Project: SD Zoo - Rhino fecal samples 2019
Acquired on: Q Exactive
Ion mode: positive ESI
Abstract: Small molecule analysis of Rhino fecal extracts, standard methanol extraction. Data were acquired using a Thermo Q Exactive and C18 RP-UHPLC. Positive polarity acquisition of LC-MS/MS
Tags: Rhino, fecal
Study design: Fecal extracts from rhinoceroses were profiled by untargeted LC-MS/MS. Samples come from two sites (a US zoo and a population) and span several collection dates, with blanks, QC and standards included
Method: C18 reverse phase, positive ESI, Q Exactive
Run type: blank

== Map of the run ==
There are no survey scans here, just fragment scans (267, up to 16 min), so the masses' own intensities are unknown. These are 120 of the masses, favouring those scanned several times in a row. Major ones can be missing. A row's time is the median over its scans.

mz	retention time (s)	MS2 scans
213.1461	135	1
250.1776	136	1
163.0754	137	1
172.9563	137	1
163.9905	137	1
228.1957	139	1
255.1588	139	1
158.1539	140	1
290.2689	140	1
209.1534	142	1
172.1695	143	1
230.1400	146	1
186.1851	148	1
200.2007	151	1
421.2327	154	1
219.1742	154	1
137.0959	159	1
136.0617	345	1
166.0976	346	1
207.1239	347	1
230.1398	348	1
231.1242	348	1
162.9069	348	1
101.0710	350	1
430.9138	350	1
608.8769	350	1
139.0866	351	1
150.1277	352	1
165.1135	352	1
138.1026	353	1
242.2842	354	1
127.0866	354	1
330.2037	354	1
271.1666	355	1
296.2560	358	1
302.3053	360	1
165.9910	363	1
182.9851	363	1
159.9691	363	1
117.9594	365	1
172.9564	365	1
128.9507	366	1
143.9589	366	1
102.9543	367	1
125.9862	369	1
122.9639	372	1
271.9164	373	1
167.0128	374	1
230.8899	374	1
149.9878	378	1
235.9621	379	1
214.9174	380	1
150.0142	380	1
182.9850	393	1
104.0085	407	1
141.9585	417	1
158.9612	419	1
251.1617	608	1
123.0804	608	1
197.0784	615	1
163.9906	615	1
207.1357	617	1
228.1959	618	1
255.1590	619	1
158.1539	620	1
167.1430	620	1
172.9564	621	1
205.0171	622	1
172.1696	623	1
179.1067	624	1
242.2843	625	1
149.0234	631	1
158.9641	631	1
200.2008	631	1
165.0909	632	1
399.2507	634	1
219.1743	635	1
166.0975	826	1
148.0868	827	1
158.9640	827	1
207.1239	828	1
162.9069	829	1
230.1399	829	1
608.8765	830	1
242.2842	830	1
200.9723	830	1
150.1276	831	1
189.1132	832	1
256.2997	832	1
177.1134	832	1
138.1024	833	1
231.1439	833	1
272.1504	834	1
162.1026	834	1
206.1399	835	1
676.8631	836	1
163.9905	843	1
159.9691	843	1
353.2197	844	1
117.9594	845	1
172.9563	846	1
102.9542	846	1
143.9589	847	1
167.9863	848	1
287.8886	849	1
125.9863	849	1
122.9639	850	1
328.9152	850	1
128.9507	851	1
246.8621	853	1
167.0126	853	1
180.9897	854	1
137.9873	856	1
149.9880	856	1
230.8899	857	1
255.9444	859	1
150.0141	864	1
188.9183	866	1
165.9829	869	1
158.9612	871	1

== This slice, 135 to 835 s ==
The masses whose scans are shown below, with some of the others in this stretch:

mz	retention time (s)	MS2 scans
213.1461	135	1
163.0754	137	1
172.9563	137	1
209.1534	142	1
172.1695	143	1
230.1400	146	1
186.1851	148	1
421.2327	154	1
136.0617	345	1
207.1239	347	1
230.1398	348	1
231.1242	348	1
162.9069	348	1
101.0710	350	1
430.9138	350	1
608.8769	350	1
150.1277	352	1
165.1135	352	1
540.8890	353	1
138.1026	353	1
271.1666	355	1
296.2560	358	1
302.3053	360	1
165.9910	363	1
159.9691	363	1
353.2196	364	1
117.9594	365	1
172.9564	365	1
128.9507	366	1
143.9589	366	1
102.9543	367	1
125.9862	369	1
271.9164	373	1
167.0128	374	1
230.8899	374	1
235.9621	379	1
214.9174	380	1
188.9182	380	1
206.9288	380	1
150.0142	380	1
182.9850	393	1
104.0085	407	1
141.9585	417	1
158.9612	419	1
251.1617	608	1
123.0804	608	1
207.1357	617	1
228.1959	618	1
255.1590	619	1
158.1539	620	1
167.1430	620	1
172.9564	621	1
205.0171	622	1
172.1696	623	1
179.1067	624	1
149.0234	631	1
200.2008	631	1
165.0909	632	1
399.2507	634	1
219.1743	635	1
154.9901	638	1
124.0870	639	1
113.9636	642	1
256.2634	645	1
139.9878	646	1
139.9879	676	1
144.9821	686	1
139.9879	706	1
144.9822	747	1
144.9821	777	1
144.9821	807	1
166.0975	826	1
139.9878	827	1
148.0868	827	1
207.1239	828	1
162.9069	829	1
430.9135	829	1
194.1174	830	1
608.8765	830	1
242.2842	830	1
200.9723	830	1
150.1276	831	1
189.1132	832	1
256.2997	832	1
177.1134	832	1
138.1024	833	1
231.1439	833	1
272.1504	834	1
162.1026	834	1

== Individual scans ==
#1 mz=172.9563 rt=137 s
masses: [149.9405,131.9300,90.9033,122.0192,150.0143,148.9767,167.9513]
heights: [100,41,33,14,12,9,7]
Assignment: Likely inorganic or metal-containing ion. Confidence 0.80.

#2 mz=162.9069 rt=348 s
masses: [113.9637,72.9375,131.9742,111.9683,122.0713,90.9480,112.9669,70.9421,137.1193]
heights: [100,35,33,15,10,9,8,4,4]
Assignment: Likely inorganic or metal-containing ion. Confidence 0.80.

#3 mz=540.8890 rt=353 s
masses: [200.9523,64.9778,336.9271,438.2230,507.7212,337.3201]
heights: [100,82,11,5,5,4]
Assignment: Likely inorganic or metal-containing ion. Confidence 0.80.

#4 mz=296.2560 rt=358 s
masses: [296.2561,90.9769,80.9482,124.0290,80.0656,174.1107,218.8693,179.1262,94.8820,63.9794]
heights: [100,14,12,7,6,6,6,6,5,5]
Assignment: Ion formula C16H35NNaO2+; adduct and structure open. Another ion of the same compound would help confirm this.

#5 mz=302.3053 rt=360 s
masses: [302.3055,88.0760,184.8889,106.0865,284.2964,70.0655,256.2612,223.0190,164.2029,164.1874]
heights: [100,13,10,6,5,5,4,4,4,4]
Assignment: Ion formula C18H40NO2+; adduct and structure open.

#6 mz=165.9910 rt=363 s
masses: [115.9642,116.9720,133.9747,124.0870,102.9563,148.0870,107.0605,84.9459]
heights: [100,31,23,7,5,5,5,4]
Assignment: Likely inorganic or metal-containing ion. Confidence 0.80.

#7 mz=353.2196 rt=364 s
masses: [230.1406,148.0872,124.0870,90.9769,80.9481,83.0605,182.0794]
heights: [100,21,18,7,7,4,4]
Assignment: Unassigned.

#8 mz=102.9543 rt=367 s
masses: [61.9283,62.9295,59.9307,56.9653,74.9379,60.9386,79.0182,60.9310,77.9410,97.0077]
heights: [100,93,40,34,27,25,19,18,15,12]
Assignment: Likely inorganic or metal-containing ion. Confidence 0.80.

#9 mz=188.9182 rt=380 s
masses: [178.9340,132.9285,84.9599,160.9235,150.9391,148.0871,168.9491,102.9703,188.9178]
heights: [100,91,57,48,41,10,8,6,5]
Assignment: Likely inorganic or metal-containing ion. Confidence 0.80.

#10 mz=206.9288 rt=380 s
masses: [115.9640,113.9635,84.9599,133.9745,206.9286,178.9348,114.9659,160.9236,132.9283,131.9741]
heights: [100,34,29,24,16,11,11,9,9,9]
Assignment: Likely inorganic or metal-containing ion. Confidence 0.80.

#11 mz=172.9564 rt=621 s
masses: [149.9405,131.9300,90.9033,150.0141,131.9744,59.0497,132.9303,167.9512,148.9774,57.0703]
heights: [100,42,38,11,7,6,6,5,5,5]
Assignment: Likely inorganic or metal-containing ion. Confidence 0.80.

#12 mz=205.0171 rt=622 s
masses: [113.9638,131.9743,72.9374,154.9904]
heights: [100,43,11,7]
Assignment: Likely inorganic or metal-containing ion. Confidence 0.80.

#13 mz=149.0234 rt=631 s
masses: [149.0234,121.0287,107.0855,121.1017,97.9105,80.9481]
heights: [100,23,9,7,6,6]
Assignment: Ion formula C8H5O3+; adduct and structure open.

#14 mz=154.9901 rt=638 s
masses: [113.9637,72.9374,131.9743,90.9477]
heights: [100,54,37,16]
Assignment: Likely inorganic or metal-containing ion. Confidence 0.80.

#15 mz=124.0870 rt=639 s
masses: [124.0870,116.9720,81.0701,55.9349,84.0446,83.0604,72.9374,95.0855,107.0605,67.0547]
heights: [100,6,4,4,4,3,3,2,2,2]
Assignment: Ion formula probably C6H10N3+.

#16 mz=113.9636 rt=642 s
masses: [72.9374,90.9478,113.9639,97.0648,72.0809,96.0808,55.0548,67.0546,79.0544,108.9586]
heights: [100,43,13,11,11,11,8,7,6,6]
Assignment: Likely iron adduct ion: FeC2H4NO+. Confidence 0.97.

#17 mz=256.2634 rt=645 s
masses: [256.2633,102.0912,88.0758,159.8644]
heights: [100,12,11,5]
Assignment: Likely formula C16H33NO ([M+H]+, ion C16H34NO+). Confidence 0.83.
Peaks:
  88.0758 C4H10NO+
  102.0912 C5H12NO+
  256.2633 C16H34NO+ precursor

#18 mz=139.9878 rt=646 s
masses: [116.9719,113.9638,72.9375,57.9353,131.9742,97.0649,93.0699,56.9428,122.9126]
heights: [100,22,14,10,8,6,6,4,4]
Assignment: Likely inorganic or metal-containing ion. Confidence 0.80.

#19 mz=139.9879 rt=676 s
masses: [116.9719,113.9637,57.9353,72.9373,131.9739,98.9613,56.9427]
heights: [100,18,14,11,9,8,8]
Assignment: Likely inorganic or metal-containing ion. Confidence 0.80.

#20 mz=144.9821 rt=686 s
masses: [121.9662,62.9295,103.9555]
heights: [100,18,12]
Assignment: Likely inorganic or metal-containing ion. Confidence 0.80.

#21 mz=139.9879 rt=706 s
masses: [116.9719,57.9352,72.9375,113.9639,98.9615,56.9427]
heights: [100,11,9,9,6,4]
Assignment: Likely inorganic or metal-containing ion. Confidence 0.80.

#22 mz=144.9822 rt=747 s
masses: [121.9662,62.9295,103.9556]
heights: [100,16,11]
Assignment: Likely inorganic or metal-containing ion. Confidence 0.80.

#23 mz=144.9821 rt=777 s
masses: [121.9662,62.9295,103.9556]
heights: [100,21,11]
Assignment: Likely inorganic or metal-containing ion. Confidence 0.80.

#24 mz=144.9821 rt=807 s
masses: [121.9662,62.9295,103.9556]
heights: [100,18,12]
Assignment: Likely inorganic or metal-containing ion. Confidence 0.80.

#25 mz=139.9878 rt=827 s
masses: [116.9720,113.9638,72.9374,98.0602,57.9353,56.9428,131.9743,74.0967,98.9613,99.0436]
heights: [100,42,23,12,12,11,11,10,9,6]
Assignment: Likely inorganic or metal-containing ion. Confidence 0.80.

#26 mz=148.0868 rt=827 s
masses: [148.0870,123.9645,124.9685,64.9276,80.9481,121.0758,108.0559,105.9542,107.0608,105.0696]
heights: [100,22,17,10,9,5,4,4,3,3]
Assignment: Ion formula probably C8H10N3+.

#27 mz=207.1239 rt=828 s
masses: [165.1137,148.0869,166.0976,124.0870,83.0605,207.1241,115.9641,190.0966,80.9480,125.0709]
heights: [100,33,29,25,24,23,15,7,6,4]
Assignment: Likely formula C10H14N4O ([M+H]+, ion C10H15N4O+). Confidence 0.80.
Peaks:
  83.0605 C4H7N2+
  124.0870 C6H10N3+
  125.0709 C6H9N2O+
  148.0869 C8H10N3+
  165.1137 C8H13N4+
  166.0976 C8H12N3O+
  190.0966 C10H12N3O+
  207.1241 C10H15N4O+ precursor

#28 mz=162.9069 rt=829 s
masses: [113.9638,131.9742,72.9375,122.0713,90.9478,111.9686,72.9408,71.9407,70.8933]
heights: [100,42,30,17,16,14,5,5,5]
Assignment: Likely inorganic or metal-containing ion. Confidence 0.80.

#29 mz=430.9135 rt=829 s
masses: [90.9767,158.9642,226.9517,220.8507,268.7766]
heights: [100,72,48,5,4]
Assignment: Likely salt cluster ion. Confidence 0.84.

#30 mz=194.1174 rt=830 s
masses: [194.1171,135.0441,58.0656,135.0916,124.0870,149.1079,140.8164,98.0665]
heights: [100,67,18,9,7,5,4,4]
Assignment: Tentatively (4-carboxyphenyl)methyl-trimethylazanium, C[N+](C)(C)Cc1ccc(C(=O)O)cc1 (C11H16NO2, [M]+). Confidence 0.55.
Candidates for C11H16NO2 [M]+, with the chance of each:
  (4-carboxyphenyl)methyl-trimethylazanium, C[N+](C)(C)Cc1ccc(C(=O)O)cc1, p=55%
  (3-carboxyphenyl)methyl-trimethylazanium, C[N+](C)(C)Cc1cccc(C(=O)O)c1, p=6%
  something else, p=39%
Peaks:
  58.0656 C3H8N+
  135.0441 C8H7O2+
  194.1171 C11H16NO2+ precursor

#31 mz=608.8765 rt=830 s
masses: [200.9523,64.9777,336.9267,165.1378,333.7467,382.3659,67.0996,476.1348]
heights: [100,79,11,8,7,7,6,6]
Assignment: Likely inorganic or metal-containing ion. Confidence 0.80.

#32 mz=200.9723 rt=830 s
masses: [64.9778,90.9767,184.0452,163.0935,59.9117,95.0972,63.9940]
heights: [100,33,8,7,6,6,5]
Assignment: Likely inorganic or metal-containing ion. This scan alone may not settle the call. Confidence 0.78.

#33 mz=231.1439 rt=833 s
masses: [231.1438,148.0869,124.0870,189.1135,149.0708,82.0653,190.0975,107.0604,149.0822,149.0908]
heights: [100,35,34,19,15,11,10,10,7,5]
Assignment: Likely formula C12H15N5 ([M+H]+, ion C12H16N5+). What was isolated is the M+1 isotope of that ion. Confidence 0.83.

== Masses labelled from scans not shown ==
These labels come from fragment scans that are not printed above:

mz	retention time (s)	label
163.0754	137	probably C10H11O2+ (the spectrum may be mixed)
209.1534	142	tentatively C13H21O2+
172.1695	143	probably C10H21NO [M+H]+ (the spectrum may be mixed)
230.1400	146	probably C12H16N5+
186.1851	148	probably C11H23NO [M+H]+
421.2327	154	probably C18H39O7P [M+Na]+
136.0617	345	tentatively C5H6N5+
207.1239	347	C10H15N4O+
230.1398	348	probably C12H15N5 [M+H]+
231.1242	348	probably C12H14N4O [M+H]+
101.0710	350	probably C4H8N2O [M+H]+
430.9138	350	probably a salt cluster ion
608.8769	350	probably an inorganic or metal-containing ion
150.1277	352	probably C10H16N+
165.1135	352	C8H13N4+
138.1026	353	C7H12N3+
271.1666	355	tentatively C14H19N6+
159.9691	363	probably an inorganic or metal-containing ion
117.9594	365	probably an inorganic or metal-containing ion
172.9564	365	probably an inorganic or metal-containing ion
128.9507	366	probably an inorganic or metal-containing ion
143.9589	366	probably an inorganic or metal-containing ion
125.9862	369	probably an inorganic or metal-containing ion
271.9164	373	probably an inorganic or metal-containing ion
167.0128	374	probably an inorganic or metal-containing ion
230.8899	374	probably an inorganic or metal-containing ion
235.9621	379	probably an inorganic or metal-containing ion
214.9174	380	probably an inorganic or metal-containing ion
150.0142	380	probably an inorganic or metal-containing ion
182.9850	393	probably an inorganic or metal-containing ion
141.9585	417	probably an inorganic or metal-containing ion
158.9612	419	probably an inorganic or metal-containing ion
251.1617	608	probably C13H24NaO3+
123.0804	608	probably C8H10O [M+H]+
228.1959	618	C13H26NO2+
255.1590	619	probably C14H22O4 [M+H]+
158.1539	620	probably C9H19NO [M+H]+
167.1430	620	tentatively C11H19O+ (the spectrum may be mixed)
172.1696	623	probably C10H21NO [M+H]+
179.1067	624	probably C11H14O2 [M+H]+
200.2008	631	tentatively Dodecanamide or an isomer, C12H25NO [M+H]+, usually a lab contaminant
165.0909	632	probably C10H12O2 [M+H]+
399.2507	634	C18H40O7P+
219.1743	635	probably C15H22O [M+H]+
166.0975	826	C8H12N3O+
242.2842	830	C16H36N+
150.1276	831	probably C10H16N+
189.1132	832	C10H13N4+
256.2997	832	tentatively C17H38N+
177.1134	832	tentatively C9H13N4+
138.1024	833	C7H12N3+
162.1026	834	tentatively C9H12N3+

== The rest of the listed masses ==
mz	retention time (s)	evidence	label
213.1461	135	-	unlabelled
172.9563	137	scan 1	probably an inorganic or metal-containing ion
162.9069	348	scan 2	probably an inorganic or metal-containing ion
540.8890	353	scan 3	probably an inorganic or metal-containing ion
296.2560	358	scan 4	probably C16H35NNaO2+
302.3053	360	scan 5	probably C18H40NO2+
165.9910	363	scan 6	probably an inorganic or metal-containing ion
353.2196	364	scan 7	unlabelled
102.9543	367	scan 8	probably an inorganic or metal-containing ion
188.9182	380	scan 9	probably an inorganic or metal-containing ion
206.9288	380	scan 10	probably an inorganic or metal-containing ion
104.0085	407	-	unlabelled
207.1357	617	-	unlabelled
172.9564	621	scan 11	probably an inorganic or metal-containing ion
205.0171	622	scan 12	probably an inorganic or metal-containing ion
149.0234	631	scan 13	probably C8H5O3+
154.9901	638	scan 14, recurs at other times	probably an inorganic or metal-containing ion (perhaps background, or a peak's tail)
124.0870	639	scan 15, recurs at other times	tentatively C6H10N3+ (perhaps background, or a peak's tail)
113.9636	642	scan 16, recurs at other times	probably an iron adduct ion (perhaps background, or a peak's tail)
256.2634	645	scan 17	probably C16H33NO [M+H]+
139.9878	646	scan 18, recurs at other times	probably an inorganic or metal-containing ion (perhaps background, or a peak's tail)
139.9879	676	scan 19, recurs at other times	probably an inorganic or metal-containing ion (perhaps background, or a peak's tail)
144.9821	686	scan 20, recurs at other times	probably an inorganic or metal-containing ion (perhaps background, or a peak's tail)
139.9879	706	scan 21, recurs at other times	probably an inorganic or metal-containing ion (perhaps background, or a peak's tail)
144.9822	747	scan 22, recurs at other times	probably an inorganic or metal-containing ion (perhaps background, or a peak's tail)
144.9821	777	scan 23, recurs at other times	probably an inorganic or metal-containing ion (perhaps background, or a peak's tail)
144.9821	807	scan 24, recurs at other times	probably an inorganic or metal-containing ion (perhaps background, or a peak's tail)
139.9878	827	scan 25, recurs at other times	probably an inorganic or metal-containing ion (perhaps background, or a peak's tail)
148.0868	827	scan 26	tentatively C8H10N3+
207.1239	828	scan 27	probably C10H14N4O [M+H]+
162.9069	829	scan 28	probably an inorganic or metal-containing ion
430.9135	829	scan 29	probably a salt cluster ion
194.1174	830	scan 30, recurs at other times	tentatively (4-carboxyphenyl)methyl-trimethylazanium, C11H16NO2 [M]+, usually a lab contaminant (perhaps background, or a peak's tail)
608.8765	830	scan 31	probably an inorganic or metal-containing ion
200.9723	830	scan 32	probably an inorganic or metal-containing ion
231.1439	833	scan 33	perhaps an isotope peak of C12H16N5+
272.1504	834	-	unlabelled